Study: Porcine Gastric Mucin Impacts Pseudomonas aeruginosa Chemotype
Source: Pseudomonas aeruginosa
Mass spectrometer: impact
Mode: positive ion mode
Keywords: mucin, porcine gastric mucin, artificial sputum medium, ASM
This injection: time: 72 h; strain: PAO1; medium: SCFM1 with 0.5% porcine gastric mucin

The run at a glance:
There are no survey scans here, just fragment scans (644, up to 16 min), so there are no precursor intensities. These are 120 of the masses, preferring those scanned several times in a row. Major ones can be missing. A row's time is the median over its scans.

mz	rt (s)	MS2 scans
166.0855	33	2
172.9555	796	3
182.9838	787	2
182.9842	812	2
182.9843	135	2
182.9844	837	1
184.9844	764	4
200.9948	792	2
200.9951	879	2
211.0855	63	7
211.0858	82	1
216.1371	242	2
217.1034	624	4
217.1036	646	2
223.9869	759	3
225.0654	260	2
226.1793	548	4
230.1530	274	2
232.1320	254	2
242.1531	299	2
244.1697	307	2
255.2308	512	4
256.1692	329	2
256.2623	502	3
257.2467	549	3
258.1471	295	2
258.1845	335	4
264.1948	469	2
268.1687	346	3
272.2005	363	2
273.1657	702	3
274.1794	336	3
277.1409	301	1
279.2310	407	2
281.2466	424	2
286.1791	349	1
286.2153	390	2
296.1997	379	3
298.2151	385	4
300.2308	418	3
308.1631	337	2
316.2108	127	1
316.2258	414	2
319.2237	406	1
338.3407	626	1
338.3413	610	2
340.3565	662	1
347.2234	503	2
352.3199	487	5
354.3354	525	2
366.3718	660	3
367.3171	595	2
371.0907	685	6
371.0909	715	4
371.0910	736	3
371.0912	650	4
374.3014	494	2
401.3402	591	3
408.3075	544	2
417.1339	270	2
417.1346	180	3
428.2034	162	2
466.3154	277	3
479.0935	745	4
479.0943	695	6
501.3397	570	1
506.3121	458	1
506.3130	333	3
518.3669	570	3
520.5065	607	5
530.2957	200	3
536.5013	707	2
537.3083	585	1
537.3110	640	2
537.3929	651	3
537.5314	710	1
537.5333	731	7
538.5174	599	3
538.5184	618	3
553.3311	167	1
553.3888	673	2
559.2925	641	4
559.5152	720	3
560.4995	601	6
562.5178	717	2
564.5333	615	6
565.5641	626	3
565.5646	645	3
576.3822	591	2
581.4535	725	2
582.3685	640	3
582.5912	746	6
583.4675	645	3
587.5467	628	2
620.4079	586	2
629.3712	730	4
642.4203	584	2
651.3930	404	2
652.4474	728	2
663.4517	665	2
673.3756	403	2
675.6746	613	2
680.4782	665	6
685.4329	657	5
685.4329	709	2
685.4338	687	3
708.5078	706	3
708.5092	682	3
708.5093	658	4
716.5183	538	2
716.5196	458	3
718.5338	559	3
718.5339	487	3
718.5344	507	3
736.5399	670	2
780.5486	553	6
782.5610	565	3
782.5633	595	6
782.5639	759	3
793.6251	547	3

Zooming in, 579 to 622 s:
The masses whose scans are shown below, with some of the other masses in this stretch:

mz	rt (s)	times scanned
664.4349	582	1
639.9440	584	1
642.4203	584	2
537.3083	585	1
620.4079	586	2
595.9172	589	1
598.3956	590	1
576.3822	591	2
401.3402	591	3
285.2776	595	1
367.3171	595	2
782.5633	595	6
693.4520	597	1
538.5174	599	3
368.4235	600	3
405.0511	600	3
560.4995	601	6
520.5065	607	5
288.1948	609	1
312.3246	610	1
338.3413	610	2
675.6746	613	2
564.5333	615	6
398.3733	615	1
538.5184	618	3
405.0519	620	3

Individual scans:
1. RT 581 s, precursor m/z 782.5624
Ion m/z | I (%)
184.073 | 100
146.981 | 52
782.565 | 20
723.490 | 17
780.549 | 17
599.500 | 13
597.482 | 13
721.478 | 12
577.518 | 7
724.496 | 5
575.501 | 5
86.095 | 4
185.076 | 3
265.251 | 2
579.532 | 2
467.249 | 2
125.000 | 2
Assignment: Precursor loses C3H9N to 723.490. Peaks explained: 723.490 C41H72O8P+, 184.073 C5H15NO4P+. Best ion formula, uncertain: C44H81NO8P+. Estimated probability 0.70. Likely class: Glycerophospholipids.

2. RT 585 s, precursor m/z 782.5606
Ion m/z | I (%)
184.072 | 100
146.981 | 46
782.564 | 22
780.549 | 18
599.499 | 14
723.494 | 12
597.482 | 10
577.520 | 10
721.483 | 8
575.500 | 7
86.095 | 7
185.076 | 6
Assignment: Peaks explained: 599.499 C39H67O4+, 184.072 C5H15NO4P+. Best ion formula, uncertain: C44H81NO8P+. Estimated probability 0.70. Likely class: Glycerophospholipids.

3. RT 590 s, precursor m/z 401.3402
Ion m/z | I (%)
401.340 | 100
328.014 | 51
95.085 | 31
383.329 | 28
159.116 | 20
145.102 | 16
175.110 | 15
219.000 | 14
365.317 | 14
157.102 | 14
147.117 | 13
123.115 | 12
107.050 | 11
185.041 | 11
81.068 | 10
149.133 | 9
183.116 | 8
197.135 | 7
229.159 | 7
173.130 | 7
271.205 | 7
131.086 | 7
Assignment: Precursor loses H2O to 383.329. Fragment formulas: 383.329 C27H43O+, 159.116 C12H15+, 95.085 C7H11+. Ion formula C27H45O2+; adduct and structure open.

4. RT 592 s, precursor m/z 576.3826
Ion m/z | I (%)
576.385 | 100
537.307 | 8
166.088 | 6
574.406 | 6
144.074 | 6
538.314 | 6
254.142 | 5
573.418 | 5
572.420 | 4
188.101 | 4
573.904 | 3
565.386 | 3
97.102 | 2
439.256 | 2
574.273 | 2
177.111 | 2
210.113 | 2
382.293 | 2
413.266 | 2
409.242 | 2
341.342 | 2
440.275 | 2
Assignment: Not annotated.

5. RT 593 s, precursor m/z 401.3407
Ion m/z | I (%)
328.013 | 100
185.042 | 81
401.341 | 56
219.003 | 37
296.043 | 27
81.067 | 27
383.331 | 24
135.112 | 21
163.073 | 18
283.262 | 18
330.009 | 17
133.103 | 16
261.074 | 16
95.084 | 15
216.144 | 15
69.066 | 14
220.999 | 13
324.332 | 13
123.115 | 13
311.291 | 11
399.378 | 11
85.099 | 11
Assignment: Precursor loses H2O to 383.331. Fragment formulas: 383.331 C27H43O+, 311.291 C20H39O2+, 283.262 C18H35O2+, 95.084 C7H11+. Best ion formula, uncertain: C27H45O2+. Some main peaks are unassigned, so the spectrum may be mixed.

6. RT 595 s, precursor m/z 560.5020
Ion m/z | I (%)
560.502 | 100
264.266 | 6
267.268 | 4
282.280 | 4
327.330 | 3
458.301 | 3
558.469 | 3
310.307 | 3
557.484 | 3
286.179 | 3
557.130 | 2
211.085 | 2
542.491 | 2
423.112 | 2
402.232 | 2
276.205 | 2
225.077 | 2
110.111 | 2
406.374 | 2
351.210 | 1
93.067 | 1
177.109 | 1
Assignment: Precursor loses H2O to 542.491. Ion formula C34H67NNaO3+; adduct and structure open. Another ion of the same compound would help confirm this.

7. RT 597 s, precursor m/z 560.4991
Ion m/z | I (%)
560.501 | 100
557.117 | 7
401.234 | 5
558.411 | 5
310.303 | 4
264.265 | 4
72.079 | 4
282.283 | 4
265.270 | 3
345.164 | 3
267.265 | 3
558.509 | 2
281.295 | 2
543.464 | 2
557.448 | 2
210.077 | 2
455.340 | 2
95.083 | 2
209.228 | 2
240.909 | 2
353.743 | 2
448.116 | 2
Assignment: Ion formula C34H67NNaO3+; adduct and structure open. Another ion of the same compound would help confirm this.

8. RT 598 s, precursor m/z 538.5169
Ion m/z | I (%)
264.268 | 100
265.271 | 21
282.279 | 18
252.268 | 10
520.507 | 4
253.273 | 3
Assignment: Assigned ions: 282.279 C18H36NO+, 264.268 C18H34N+. Fragments are those of a ceramide. Mass fits Cer 18:1;O2/16:0, C34H67NO3, as [M+H]+.

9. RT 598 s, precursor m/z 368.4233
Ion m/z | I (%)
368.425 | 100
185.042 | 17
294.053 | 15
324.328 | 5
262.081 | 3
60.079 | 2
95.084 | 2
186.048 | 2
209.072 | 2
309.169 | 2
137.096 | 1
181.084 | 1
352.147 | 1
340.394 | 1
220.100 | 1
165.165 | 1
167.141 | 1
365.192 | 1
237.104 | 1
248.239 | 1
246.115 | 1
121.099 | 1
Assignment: Best ion formula, uncertain: C25H54N+. This scan alone may not settle the call.

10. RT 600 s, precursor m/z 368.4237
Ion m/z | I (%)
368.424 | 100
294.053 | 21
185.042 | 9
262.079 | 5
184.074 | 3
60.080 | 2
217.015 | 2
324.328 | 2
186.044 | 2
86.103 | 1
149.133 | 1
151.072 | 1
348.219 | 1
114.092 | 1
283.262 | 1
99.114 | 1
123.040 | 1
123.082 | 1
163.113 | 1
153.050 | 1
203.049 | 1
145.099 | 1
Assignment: Best ion formula, uncertain: C25H54N+. This scan alone may not settle the call.

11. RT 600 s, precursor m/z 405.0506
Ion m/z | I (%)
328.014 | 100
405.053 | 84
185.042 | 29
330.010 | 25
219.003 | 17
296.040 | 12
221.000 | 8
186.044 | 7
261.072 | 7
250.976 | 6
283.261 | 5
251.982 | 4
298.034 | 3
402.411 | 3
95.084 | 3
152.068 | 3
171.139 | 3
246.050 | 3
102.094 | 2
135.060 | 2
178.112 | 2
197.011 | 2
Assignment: Fragments: 261.072 C18H13S+, 185.042 C12H9S+. Ion C24H18ClS2+, likely [M]+ of C24H18ClS2; structure open. Estimated probability 0.86.
Chance of each structure for C24H18ClS2 [M]+:
  Clc1ccc(Sc2ccc([S+](c3ccccc3)c3ccccc3)cc2)cc1 (in silico) (0.18)
  (4-chlorophenyl)-phenyl-(4-phenylsulfanylphenyl)sulfanium, Clc1ccc([S+](c2ccccc2)c2ccc(Sc3ccccc3)cc2)cc1 (0.08)
  not listed (0.74)

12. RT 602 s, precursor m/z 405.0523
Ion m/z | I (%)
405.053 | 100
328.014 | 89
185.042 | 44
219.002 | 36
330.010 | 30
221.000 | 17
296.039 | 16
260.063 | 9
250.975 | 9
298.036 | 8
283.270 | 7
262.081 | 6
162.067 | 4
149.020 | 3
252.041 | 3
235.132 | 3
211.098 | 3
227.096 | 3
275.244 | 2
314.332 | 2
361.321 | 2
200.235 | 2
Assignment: Assigned product ions: 250.975 C12H8ClS2+, 219.002 C12H8ClS+, 185.042 C12H9S+. Ion C24H18ClS2+, likely [M]+ of C24H18ClS2; structure open. Estimated probability 0.87.
Chance of each structure for C24H18ClS2 [M]+:
  Clc1ccc(Sc2ccc([S+](c3ccccc3)c3ccccc3)cc2)cc1 (in silico) (0.18)
  (4-chlorophenyl)-phenyl-(4-phenylsulfanylphenyl)sulfanium, Clc1ccc([S+](c2ccccc2)c2ccc(Sc3ccccc3)cc2)cc1 (0.08)
  not listed (0.74)

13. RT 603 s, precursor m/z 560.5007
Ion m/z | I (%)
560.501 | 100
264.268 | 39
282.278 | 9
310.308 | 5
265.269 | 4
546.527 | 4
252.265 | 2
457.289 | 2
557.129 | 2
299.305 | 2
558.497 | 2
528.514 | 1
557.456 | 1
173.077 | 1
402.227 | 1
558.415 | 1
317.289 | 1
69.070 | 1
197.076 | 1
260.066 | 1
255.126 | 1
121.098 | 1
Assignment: Elutes with scan 8, and the two masses fit one molecule, C34H67NO3, as [M+H]+ there and [M+Na]+ here. Probably Cer 34:1;O2, C34H67NO3, as [M+Na]+. Another ion of the same compound would help confirm this. Estimated probability 0.73.

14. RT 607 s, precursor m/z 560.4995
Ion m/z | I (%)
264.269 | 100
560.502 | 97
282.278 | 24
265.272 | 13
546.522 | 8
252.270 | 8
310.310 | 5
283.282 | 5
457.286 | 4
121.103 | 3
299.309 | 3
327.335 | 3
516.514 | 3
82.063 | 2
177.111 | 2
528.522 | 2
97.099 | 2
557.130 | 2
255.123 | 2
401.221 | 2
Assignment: Elutes with scan 8, and the two masses fit one molecule, C34H67NO3, as [M+H]+ there and [M+Na]+ here. Going by this scan only: Ranked ion formulas (unconfirmed): C36H66NO3+ 0.35.

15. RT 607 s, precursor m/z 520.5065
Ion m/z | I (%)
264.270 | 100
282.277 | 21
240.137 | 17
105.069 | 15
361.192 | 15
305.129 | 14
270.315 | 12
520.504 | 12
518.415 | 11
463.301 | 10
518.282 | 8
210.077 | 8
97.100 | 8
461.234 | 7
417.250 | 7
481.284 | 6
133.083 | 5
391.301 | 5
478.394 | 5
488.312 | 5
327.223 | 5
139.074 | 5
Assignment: Assigned product ions: 282.277 C18H36NO+, 270.315 C18H40N+, 105.069 C8H9+, 97.100 C7H13+. Best ion formula, uncertain: C34H66NO2+.

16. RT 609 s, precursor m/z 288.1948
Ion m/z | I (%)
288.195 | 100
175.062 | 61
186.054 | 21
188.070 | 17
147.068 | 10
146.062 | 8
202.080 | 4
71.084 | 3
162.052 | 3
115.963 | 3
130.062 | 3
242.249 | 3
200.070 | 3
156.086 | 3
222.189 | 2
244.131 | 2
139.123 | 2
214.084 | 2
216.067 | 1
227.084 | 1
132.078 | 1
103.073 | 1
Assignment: Ion formula C18H26NO2+; adduct and structure open. Estimated probability 0.98. Likely class: Quinolines and derivatives. This scan alone may not settle the call.

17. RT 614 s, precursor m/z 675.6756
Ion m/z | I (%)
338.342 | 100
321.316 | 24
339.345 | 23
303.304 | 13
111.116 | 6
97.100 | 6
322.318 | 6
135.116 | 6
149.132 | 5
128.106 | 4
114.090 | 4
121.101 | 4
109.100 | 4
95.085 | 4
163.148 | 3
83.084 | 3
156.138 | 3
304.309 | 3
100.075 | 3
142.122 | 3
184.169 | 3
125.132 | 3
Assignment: Fragment formulas: 303.304 C22H39+, 111.116 C8H15+. Ion formula C44H87N2O2+; adduct and structure open.

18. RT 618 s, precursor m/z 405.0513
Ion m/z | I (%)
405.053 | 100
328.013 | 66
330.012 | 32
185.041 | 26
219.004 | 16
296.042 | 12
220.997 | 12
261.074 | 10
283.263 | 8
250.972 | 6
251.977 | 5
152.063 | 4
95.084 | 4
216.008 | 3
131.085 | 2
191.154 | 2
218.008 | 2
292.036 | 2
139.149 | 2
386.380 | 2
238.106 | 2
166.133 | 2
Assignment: Ion C24H18ClS2+, likely [M]+ of C24H18ClS2; structure open. Estimated probability 0.87.
Chance of each structure for C24H18ClS2 [M]+:
  Clc1ccc(Sc2ccc([S+](c3ccccc3)c3ccccc3)cc2)cc1 (in silico) (0.18)
  (4-chlorophenyl)-phenyl-(4-phenylsulfanylphenyl)sulfanium, Clc1ccc([S+](c2ccccc2)c2ccc(Sc3ccccc3)cc2)cc1 (0.08)
  not listed (0.74)

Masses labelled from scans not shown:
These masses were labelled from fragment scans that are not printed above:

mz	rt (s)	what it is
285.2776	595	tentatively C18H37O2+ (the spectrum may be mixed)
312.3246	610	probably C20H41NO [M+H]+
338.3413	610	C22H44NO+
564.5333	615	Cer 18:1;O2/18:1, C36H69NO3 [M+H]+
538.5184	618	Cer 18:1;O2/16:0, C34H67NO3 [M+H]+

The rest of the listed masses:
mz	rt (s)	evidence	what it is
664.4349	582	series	likely an ethoxylated polymer, one of a series with steps of C2H4O
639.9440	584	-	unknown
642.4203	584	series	likely an ethoxylated polymer, one of a series with steps of C2H4O
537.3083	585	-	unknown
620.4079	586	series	likely an ethoxylated polymer, one of a series with steps of C2H4O
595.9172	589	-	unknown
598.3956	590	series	likely an ethoxylated polymer, one of a series with steps of C2H4O
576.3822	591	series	likely an ethoxylated polymer, one of a series with steps of C2H4O
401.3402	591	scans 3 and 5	probably C27H45O2+
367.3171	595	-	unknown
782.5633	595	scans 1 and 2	tentatively C44H81NO8P+
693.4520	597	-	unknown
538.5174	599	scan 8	Cer 18:1;O2/16:0, C34H67NO3 [M+H]+
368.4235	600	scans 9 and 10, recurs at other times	tentatively C25H54N+ (perhaps background, or a peak's tail)
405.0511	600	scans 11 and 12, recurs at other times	probably C24H18ClS2 [M]+ (perhaps background, or a peak's tail)
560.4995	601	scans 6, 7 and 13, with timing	probably [M+Na]+ of the molecule that gives 538.5174 (Cer 18:1;O2/16:0)
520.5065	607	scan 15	tentatively C34H66NO2+
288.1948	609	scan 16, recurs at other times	probably C18H26NO2+ (perhaps background, or a peak's tail)
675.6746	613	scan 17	probably C44H87N2O2+
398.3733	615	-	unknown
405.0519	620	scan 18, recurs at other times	probably C24H18ClS2 [M]+ (perhaps background, or a peak's tail)

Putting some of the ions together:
- At 599 s, 2 masses probably come from one molecule, Cer 18:1;O2/16:0 (C34H67NO3): 538.5174 [M+H]+ and 560.4995 [M+Na]+.